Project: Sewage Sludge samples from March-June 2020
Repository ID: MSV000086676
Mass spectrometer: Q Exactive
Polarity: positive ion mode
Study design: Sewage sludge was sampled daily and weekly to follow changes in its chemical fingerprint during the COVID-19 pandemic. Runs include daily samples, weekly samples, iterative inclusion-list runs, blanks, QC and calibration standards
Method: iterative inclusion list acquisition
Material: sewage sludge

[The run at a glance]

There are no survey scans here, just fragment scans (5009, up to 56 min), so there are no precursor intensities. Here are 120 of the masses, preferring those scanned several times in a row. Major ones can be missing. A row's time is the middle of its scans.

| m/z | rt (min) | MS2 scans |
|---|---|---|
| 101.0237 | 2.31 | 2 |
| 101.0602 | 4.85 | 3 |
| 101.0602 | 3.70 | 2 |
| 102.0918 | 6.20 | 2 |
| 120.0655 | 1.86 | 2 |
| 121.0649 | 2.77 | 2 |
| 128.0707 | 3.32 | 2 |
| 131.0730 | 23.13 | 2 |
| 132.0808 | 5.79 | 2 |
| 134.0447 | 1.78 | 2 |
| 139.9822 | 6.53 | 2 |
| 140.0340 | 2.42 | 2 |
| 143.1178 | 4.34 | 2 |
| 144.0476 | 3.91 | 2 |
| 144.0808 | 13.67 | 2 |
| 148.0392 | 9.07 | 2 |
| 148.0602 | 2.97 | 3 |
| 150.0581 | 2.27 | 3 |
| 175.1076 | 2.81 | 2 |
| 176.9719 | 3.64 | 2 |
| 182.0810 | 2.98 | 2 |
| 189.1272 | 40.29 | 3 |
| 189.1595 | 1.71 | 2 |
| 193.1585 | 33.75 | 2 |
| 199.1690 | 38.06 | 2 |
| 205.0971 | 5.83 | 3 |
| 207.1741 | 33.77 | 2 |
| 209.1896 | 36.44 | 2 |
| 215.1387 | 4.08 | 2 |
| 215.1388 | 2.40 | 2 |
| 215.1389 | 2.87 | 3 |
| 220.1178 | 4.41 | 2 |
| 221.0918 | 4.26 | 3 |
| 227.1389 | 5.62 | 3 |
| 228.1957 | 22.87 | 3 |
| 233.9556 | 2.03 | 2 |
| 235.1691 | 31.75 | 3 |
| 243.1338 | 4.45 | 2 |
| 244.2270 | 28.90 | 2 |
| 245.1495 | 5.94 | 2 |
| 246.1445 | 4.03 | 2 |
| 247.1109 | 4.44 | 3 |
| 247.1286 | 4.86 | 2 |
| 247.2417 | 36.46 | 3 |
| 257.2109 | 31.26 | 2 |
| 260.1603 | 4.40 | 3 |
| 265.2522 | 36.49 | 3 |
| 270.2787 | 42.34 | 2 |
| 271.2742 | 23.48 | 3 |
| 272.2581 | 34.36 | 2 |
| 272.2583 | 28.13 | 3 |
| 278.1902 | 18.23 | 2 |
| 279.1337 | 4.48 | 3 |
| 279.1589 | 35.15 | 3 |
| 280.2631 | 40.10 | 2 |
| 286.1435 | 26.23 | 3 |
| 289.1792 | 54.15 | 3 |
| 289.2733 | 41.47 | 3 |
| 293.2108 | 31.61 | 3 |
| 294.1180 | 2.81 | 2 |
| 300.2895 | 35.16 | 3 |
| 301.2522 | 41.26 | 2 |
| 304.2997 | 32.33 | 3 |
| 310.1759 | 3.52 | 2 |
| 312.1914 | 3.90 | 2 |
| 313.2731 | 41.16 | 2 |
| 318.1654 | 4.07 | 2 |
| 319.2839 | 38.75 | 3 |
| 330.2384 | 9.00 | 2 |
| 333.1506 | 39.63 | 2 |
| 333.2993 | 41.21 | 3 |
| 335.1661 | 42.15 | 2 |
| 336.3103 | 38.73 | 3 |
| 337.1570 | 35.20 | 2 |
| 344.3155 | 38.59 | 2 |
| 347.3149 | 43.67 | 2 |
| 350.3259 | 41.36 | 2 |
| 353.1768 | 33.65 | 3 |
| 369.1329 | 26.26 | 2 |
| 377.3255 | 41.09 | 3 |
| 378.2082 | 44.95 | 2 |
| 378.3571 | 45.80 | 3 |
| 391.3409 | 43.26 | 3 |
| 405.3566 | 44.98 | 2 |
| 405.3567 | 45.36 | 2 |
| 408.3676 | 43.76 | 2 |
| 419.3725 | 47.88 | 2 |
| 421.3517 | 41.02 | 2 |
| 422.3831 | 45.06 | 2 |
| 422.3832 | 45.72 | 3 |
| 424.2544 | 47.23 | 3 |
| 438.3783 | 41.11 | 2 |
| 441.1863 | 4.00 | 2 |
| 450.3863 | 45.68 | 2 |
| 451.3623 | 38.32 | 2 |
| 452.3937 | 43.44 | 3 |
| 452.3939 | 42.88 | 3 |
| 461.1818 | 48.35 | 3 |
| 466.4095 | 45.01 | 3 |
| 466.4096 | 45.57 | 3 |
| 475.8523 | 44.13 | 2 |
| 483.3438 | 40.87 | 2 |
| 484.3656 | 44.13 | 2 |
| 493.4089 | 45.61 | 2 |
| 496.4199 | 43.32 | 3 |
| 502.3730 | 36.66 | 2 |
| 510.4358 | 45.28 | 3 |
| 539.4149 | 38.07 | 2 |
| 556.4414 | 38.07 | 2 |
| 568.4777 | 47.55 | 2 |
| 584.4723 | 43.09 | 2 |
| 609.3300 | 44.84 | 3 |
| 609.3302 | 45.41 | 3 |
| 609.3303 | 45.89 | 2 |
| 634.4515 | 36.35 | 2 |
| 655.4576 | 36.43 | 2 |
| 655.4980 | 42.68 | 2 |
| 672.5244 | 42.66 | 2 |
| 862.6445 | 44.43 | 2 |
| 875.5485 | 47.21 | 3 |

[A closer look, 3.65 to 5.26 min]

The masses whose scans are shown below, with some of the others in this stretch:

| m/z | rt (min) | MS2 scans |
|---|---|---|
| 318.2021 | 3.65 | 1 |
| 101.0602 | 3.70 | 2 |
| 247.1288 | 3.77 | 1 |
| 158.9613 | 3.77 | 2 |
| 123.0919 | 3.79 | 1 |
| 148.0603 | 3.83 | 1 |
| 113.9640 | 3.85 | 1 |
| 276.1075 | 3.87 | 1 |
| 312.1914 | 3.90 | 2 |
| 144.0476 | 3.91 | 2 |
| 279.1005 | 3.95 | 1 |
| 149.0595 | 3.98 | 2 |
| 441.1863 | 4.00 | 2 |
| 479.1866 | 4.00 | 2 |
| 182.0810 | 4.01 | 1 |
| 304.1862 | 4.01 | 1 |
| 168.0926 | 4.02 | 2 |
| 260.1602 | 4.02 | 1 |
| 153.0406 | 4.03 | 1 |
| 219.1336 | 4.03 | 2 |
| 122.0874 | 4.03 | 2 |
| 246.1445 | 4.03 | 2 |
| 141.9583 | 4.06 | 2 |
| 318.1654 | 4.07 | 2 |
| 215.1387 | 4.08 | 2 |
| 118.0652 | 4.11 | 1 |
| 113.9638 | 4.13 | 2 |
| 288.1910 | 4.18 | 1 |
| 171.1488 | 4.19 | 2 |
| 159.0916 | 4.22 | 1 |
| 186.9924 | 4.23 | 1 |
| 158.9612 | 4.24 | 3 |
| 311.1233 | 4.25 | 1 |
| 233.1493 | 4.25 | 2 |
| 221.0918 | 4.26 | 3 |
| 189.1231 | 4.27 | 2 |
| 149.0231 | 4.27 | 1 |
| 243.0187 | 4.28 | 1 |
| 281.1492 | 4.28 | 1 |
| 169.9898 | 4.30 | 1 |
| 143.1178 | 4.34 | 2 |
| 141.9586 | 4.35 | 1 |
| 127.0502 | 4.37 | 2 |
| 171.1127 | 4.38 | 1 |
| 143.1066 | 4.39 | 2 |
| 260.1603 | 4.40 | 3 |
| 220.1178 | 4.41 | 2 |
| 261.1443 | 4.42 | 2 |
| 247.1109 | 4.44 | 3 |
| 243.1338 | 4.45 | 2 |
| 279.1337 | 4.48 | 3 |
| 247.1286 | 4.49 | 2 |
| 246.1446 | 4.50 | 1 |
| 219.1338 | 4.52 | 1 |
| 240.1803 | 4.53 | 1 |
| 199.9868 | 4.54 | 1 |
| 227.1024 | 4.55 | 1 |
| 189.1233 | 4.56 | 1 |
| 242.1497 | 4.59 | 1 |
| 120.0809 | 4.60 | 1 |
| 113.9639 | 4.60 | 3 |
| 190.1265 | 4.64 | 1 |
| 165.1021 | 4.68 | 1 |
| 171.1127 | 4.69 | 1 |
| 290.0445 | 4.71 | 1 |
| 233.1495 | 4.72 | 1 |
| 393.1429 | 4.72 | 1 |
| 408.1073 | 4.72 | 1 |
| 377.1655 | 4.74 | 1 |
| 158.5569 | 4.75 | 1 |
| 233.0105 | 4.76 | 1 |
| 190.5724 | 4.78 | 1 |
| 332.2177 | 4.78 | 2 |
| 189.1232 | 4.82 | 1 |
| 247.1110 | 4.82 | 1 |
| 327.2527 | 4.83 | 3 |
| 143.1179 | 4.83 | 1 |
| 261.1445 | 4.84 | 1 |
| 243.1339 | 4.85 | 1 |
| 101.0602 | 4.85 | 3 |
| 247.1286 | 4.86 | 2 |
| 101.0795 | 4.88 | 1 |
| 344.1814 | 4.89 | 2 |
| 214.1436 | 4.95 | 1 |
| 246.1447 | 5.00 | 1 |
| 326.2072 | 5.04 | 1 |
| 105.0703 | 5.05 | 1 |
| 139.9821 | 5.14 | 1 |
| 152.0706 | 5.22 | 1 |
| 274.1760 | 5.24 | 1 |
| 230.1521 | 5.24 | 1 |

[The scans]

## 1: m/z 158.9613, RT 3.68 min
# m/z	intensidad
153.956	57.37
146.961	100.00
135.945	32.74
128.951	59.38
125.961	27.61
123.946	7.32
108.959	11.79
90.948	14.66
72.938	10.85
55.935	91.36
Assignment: Reads as salt cluster ion. Estimated probability 0.80.

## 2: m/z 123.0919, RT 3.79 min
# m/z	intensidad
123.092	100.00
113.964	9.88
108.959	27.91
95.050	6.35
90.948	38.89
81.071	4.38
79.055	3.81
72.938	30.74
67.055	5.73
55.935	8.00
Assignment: Tentative composition C7H11N2+. This spectrum alone may not be enough to confirm it.

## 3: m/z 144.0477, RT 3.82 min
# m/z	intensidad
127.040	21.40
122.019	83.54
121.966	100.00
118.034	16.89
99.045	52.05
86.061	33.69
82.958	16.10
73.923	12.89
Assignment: Composition C6H10NOS+; not identified further. Much of the strong signal is not assigned to this ion.

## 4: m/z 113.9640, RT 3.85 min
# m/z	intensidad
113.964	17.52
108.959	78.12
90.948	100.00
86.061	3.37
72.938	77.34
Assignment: Likely iron adduct ion: FeC2H4NO+. Estimated probability 0.97.

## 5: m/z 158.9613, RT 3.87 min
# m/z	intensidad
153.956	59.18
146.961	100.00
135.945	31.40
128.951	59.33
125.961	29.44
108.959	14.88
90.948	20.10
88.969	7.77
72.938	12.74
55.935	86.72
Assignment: Reads as salt cluster ion. Estimated probability 0.80.

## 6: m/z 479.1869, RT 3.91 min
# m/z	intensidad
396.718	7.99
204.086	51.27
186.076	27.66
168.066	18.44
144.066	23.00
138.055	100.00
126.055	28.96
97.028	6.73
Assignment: Fragment formulas: 204.086 C8H14NO5+, 186.076 C8H12NO4+, 138.055 C7H8NO2+, 126.055 C6H8NO2+. [M+H-H2O]+ of C19H32N2O13; probably (NAG)(NAM)-None, CC(=O)NC1C(OC2C(CO)OC(O)C(NC(C)=O)C2OC(C)C(=O)O)OC(CO)C(O)C1O or a near isomer. Estimated probability 0.81.
Candidates, with the chance of each: (NAG)(NAM)-None, CC(=O)NC1C(OC2C(CO)OC(O)C(NC(C)=O)C2OC(C)C(=O)O)OC(CO)C(O)C1O as [M+H-H2O]+ 0.48 | (NAG)(anNAM)-None, CC(=O)NC1C(OC2C3COC(O3)C(NC(C)=O)C2OC(C)C(=O)O)OC(CO)C(O)C1O as [M+H]+ 0.07 | beta-MurNAc-(1->4)-GlcpNAc, CC(=O)NC1C(O)OC(CO)C(OC2OC(CO)C(O)C(OC(C)C(=O)O)C2NC(C)=O)C1O as [M+H-H2O]+ 0.07 | CC(=O)NC1C(OC(=O)C(C)OC2C(O)C(CO)OC(O)C2NC(C)=O)OC(CO)C(O)C1O as [M+H-H2O]+ 0.03 | none of these 0.35

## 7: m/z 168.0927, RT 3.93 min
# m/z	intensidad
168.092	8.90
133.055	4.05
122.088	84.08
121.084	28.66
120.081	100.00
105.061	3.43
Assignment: Precursor loses CH2O2 to 122.088.

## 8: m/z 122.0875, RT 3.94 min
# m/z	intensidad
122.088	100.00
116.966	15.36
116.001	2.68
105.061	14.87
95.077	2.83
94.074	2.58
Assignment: Precursor loses NH3 to 105.061, HCN to 95.077.

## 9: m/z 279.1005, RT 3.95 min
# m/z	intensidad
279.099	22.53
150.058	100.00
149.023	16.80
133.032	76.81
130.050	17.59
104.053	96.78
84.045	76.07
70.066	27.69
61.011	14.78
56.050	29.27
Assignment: Neutral formula C10H18N2O5S ([M+H]+); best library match gamma-Glutamylmethionine, SMILES CSCCC(NC(=O)CCC(N)C(=O)O)C(=O)O.

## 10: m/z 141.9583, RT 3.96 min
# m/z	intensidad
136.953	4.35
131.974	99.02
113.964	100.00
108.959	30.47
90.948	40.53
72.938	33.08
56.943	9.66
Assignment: Reads as inorganic or metal-containing ion. Estimated probability 0.80.

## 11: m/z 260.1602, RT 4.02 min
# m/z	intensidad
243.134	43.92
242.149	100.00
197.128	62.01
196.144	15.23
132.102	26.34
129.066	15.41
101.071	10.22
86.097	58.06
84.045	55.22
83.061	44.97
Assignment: Precursor loses NH3 to 243.134, H2O to 242.149, CH2O2 + H2O to 196.144. C11H22N3O4+; most likely C11H21N3O4 as [M+H]+. No structure assigned. Estimated probability 0.99.
Candidates for C11H21N3O4 [M+H]+, with the chance of each: Gln-Ile, CCC(C)C(NC(=O)C(N)CCC(N)=O)C(=O)O 0.10 | Gln-Leu, CC(C)CC(NC(=O)C(N)CCC(N)=O)C(=O)O 0.06 | none of these 0.84

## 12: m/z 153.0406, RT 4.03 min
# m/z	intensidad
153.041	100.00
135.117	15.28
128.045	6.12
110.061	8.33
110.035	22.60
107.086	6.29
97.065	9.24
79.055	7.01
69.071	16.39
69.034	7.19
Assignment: Precursor loses HNCO to 110.035. C5H5N4O2+; most likely C5H4N4O2 as [M+H]+. No structure assigned.

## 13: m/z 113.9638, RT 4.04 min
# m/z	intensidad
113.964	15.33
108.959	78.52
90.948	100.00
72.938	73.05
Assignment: Likely iron adduct ion: FeC2H4NO+. Estimated probability 0.97.

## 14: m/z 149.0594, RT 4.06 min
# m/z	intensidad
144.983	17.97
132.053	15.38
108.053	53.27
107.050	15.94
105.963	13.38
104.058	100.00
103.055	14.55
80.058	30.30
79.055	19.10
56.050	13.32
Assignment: Precursor loses C2H2O to 107.050, CH2O2 to 103.055. C9H9O2+; most likely C9H8O2 as [M+H]+. No structure assigned. Much of the strong signal is not assigned to this ion.

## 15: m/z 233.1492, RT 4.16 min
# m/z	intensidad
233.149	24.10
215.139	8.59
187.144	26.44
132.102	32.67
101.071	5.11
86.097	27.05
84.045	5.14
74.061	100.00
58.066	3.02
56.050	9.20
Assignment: Precursor loses CH2O2 to 187.144. Assigned ions: 187.144 C9H19N2O2+, 132.102 C6H14NO2+, 86.097 C5H12N+, 74.061 C3H8NO+. C10H21N2O4+; most likely C10H20N2O4 as [M+H]+. No structure assigned. Estimated probability 0.99.

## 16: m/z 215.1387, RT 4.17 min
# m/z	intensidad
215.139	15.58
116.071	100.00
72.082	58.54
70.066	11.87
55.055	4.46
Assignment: [M+H]+ of C10H18N2O3; probably Valylproline, CC(C)C(N)C(=O)N1CCCC1C(=O)O or a near isomer. Estimated probability 0.77.

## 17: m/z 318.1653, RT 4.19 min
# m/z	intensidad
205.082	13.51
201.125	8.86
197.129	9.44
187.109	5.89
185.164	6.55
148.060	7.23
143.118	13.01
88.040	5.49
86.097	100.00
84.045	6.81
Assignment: Tentatively Ile-Asp-Ala, CCC(C)C(N)C(=O)NC(CC(=O)O)C(=O)NC(C)C(=O)O or a related isomer (C13H23N3O6, [M+H]+). Estimated probability 0.52.
Candidates for C13H23N3O6 [M+H]+, with the chance of each: Ile-Asp-Ala, CCC(C)C(N)C(=O)NC(CC(=O)O)C(=O)NC(C)C(=O)O 0.43 | Leu-Asp-Ala, CC(C)CC(N)C(=O)NC(CC(=O)O)C(=O)NC(C)C(=O)O 0.09 | none of these 0.48

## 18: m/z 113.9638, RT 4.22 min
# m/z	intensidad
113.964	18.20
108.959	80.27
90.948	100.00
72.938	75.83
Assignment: Likely iron adduct ion: FeC2H4NO+. Estimated probability 0.97.

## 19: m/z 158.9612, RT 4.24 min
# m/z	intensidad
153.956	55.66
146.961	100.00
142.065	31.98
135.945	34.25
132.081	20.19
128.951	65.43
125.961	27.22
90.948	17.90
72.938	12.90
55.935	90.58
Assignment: Reads as inorganic or metal-containing ion. Estimated probability 0.80.

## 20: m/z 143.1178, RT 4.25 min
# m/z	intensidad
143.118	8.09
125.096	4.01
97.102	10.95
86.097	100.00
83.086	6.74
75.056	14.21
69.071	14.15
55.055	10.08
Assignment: Precursor loses C5H8 to 75.056. C7H15N2O+; most likely C7H14N2O as [M+H]+. No structure assigned. Estimated probability 0.85.

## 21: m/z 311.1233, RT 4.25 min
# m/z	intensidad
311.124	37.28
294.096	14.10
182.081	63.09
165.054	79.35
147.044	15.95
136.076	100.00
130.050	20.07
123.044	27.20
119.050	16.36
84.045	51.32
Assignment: Diagnostic: 136.076 tyrosine immonium. [M+H]+ of Glutamyltyrosine (C14H18N2O6); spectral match. NC(CCC(O)=NC(Cc1ccc(O)cc1)C(=O)O)C(=O)O No standard was run, so an isomer is possible.

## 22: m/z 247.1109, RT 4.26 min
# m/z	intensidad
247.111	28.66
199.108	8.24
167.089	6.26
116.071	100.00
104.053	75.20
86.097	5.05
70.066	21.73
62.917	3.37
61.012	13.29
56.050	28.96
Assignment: [M+H]+ of C10H18N2O3S; probably Methionylproline, CSCCC(N)C(=O)N1CCCC1C(=O)O or a near isomer. Estimated probability 0.76. Class: Carboxylic acids and derivatives.

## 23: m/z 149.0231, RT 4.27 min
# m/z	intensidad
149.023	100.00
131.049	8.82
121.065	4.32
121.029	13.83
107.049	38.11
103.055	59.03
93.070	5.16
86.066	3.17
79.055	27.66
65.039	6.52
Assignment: Precursor loses CO to 121.029. Composition C8H5O3+; not identified further. Much of the strong signal is not assigned to this ion.

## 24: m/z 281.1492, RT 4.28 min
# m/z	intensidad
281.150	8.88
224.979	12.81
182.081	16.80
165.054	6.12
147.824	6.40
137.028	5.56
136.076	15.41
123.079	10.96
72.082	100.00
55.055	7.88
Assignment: Characteristic ions: 136.076 tyrosine immonium, 72.082 valine immonium. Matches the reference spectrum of Val-Tyr. Formula C14H20N2O4, ion [M+H]+, structure CC(C)C(N)C(=O)NC(Cc1ccc(O)cc1)C(=O)O. A positional isomer or stereoisomer could give the same spectrum.

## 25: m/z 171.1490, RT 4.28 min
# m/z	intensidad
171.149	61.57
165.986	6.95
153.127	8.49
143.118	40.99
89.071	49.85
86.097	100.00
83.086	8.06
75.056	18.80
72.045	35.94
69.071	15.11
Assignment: Precursor loses C2H4 to 143.118. Assigned ions: 143.118 C7H15N2O+, 89.071 C3H9N2O+, 86.097 C5H12N+, 75.056 C2H7N2O+, 72.045 C3H6NO+, 69.071 C5H9+. C9H19N2O+; most likely C9H18N2O as [M+H]+. No structure assigned. Estimated probability 0.86.

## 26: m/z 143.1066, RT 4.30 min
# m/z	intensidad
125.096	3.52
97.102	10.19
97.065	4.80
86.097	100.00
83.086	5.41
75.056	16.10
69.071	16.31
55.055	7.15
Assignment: Precursor loses CH2O2 to 97.102. Fragments with one fitting formula: 97.102 C7H13+, 86.097 C5H12N+, 83.086 C6H11+.

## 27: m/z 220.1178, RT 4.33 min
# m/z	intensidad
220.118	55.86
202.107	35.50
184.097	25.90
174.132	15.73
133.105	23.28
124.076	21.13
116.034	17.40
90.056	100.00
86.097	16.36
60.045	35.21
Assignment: Precursor loses H2O to 202.107, 2 H2O to 184.097. Likely pantothenic acid, CC(C)(CO)C(O)C(=O)NCCC(=O)O (C9H17NO5, [M+H]+). Estimated probability 0.85.
Candidates for C9H17NO5 [M+H]+, with the chance of each: pantothenic acid, CC(C)(CO)C(O)C(=O)NCCC(=O)O 0.85 | none of these 0.15

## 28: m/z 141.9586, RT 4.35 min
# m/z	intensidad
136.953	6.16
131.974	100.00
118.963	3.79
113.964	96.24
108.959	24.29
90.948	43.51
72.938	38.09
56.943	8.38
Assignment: Reads as inorganic or metal-containing ion. Estimated probability 0.80.

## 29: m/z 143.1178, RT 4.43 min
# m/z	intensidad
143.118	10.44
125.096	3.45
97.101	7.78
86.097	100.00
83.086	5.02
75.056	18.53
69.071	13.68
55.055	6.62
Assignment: Composition C7H15N2O+; not identified further. May be an in-source fragment. Estimated probability 0.99.

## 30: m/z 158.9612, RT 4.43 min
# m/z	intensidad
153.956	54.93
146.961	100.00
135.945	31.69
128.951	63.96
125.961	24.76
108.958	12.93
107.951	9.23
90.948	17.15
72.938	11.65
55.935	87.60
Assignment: Reads as inorganic or metal-containing ion. Estimated probability 0.80.

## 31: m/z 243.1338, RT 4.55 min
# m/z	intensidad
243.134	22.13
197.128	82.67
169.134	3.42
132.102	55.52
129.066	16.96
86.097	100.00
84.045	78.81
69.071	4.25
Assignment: Precursor loses CH2O2 to 197.128. C11H19N2O4+; most likely C11H18N2O4 as [M+H]+. No structure assigned. Estimated probability 0.83.
Candidates for C11H18N2O4 [M+H]+, with the chance of each: 3-(5-butan-2-yl-3,6-dioxopiperazin-2-yl)propanoic acid, CCC(C)C1NC(=O)C(CCC(=O)O)NC1=O 0.05 | PyroglutamylIsoleucine, CCC(C)C(NC(=O)C1CCC(=O)N1)C(=O)O 0.05 | Pyroglutamylleucine, CC(C)CC(NC(=O)C1CCC(=O)N1)C(=O)O 0.05 | none of these 0.85

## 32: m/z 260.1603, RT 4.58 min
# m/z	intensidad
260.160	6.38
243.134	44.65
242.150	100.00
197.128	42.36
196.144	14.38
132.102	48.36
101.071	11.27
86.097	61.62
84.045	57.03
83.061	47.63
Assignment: Comes out with scan 31, and the two masses fit one molecule, C11H18N2O4, as [M+H]+ there and [M+NH4]+ here. The ion is then C11H22N3O4+.
Candidates for C11H21N3O4 [M+H]+, with the chance of each: Gln-Ile, CCC(C)C(NC(=O)C(N)CCC(N)=O)C(=O)O 0.13 | Gln-Leu, CC(C)CC(NC(=O)C(N)CCC(N)=O)C(=O)O 0.04 | none of these 0.83

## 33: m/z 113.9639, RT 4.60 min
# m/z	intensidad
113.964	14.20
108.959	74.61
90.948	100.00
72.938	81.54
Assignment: Likely iron adduct ion: FeC2H4NO+. Estimated probability 0.97.

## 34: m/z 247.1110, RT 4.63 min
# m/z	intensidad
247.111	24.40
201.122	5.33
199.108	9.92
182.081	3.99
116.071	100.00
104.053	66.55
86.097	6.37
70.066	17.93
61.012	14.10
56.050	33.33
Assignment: Peaks explained: 199.108 C9H15N2O3+, 116.071 C5H10NO2+, 104.053 C4H10NS+, 70.066 C4H8N+, 61.012 C2H5S+, 56.050 C3H6N+. [M+H]+ of C10H18N2O3S; probably Methionylproline, CSCCC(N)C(=O)N1CCCC1C(=O)O or a near isomer. Estimated probability 0.76. Class: Carboxylic acids and derivatives.

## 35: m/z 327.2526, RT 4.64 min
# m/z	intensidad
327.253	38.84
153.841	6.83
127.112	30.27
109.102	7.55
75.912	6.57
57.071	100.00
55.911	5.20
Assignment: Assigned product ions: 127.112 C8H15O+, 109.102 C8H13+, 57.071 C4H9+. Tentative composition C19H35O4+.

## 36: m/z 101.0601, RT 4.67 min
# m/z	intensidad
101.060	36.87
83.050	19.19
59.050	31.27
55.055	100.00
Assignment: Precursor loses H2O to 83.050, C2H2O to 59.050, CH2O2 to 55.055. Fragments with one fitting formula: 83.050 C5H7O+.

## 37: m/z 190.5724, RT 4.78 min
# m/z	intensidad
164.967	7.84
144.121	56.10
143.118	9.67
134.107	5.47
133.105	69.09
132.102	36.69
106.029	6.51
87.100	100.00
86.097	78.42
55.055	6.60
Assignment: No annotation.

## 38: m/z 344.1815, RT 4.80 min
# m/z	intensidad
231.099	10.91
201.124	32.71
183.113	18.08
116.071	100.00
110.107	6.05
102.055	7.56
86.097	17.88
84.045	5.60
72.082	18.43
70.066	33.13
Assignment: C15H26N3O6+; most likely C15H25N3O6 as [M+H]+. No structure assigned. Estimated probability 0.96. Class: Carboxylic acids and derivatives.
Candidates for C15H25N3O6 [M+H]+, with the chance of each: Val-Glu-Pro, CC(C)C(N)C(=O)NC(CCC(=O)O)C(=O)N1CCCC1C(=O)O 0.38 | Glu-Val-Pro, CC(C)C(NC(=O)C(N)CCC(=O)O)C(=O)N1CCCC1C(=O)O 0.11 | none of these 0.51

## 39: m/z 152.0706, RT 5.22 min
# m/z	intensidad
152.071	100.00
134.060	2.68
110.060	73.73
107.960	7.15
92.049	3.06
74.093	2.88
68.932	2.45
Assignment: Composition C8H10NO2+; not identified further. Estimated probability 1.00.

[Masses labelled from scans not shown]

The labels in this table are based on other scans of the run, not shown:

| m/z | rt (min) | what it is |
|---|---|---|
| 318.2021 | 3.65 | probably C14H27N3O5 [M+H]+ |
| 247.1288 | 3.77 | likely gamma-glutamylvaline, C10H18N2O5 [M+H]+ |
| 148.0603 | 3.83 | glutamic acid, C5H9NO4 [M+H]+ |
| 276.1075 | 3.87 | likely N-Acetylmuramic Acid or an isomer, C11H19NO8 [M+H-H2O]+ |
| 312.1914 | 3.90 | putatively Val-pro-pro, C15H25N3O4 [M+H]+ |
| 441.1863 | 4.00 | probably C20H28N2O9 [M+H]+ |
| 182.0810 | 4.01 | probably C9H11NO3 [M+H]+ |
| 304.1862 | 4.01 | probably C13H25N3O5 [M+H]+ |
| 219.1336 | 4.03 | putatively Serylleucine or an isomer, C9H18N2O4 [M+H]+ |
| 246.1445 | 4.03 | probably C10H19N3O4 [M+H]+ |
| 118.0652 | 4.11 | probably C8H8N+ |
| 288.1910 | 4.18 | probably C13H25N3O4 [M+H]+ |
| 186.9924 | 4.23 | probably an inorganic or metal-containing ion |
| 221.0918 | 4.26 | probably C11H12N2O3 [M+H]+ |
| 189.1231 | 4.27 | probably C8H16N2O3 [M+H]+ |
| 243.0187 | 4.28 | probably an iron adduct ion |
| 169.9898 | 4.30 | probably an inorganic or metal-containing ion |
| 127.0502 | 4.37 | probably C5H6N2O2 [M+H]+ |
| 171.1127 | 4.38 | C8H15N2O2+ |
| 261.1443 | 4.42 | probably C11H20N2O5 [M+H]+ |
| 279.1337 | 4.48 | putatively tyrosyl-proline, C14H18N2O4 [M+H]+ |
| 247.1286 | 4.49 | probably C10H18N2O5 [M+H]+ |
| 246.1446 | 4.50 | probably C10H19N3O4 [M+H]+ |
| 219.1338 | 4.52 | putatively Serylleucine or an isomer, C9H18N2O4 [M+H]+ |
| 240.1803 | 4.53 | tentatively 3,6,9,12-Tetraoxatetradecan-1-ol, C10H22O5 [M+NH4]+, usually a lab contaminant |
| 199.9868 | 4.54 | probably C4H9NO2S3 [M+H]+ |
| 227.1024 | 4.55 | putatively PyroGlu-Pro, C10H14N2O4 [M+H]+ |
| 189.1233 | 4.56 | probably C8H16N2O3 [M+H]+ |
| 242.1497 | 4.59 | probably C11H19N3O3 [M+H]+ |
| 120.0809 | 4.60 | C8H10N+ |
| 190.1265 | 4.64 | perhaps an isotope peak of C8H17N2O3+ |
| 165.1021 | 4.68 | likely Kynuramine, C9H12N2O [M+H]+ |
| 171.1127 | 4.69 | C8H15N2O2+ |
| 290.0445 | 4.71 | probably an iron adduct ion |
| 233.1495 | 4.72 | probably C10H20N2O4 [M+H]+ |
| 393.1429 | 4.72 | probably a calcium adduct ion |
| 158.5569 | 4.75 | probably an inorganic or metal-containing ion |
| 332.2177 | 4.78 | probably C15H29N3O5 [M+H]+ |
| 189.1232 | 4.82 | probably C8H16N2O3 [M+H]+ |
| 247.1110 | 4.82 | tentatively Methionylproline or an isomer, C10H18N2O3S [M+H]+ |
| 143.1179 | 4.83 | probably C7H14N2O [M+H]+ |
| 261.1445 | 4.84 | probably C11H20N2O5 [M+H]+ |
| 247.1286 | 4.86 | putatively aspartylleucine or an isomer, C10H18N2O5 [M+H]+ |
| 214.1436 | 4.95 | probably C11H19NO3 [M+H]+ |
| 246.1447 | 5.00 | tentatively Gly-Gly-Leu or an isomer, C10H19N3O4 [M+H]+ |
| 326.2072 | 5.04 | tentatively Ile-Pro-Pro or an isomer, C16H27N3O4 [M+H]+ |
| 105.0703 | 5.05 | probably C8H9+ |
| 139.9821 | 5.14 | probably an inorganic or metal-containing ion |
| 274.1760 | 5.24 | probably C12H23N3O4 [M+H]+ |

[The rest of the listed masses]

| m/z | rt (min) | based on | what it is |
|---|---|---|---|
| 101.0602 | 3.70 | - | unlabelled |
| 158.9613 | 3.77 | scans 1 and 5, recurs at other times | probably a salt cluster ion (perhaps background, or a peak's tail) |
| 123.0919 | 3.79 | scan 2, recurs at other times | tentatively C7H11N2+ (perhaps background, or a peak's tail) |
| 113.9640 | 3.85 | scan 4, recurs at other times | probably an iron adduct ion (perhaps background, or a peak's tail) |
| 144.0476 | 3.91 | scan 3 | probably C6H10NOS+ (the spectrum may be mixed) |
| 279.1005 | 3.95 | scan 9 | putatively gamma-Glutamylmethionine, C10H18N2O5S [M+H]+ |
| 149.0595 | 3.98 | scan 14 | probably C9H8O2 [M+H]+ (the spectrum may be mixed) |
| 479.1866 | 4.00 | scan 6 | likely (NAG)(NAM)-None or an isomer, C19H32N2O13 [M+H-H2O]+ |
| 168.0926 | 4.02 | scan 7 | unlabelled |
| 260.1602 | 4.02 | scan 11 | probably C11H21N3O4 [M+H]+ |
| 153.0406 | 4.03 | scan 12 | probably C5H4N4O2 [M+H]+ |
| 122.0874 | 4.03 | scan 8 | unlabelled |
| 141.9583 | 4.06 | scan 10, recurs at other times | probably an inorganic or metal-containing ion (perhaps background, or a peak's tail) |
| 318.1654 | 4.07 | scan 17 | tentatively Ile-Asp-Ala or an isomer, C13H23N3O6 [M+H]+ |
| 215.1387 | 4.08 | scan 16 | likely Valylproline or an isomer, C10H18N2O3 [M+H]+ |
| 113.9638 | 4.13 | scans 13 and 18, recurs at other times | probably an iron adduct ion (perhaps background, or a peak's tail) |
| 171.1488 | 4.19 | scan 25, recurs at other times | probably C9H18N2O [M+H]+ (perhaps background, or a peak's tail) |
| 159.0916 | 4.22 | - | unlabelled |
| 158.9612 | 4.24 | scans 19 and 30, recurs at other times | probably an inorganic or metal-containing ion (perhaps background, or a peak's tail) |
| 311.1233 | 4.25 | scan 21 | putatively Glutamyltyrosine, C14H18N2O6 [M+H]+ |
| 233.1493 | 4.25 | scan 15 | probably C10H20N2O4 [M+H]+ |
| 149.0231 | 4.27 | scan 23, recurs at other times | probably C8H5O3+ (the spectrum may be mixed) (perhaps background, or a peak's tail) |
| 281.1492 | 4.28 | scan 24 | putatively Val-Tyr, C14H20N2O4 [M+H]+ |
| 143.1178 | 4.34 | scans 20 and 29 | probably C7H14N2O [M+H]+ |
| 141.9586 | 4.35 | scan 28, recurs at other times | probably an inorganic or metal-containing ion (perhaps background, or a peak's tail) |
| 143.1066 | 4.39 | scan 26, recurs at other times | unlabelled (perhaps background, or a peak's tail) |
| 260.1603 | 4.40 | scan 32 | probably C11H21N3O4 [M+H]+ |
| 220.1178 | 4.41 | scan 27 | likely pantothenic acid, C9H17NO5 [M+H]+ |
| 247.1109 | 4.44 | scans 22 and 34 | likely Methionylproline or an isomer, C10H18N2O3S [M+H]+ |
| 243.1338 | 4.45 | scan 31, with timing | probably [M+H-NH3]+ of the molecule that gives 260.1603 (C11H21N3O4) |
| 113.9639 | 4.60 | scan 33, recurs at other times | probably an iron adduct ion (perhaps background, or a peak's tail) |
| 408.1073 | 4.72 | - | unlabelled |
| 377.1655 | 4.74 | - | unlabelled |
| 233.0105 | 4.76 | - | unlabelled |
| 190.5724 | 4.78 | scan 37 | unlabelled |
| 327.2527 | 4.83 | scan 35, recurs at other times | tentatively C19H35O4+ (perhaps background, or a peak's tail) |
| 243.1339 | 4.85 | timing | probably [M+H-H2O]+ of the molecule that gives 261.1445 (C11H20N2O5) |
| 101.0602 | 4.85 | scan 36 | unlabelled |
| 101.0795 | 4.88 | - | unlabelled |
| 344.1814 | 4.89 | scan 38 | probably C15H25N3O6 [M+H]+ |
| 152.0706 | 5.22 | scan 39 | C8H10NO2+ |
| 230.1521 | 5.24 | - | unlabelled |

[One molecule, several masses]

- At 4.40 min, 2 masses probably come from one molecule, C11H21N3O4: 260.1603 [M+H]+ and 243.1338 [M+H-NH3]+.
- At 4.84 min, 2 masses probably come from one molecule, C11H20N2O5: 261.1445 [M+H]+ and 243.1339 [M+H-H2O]+.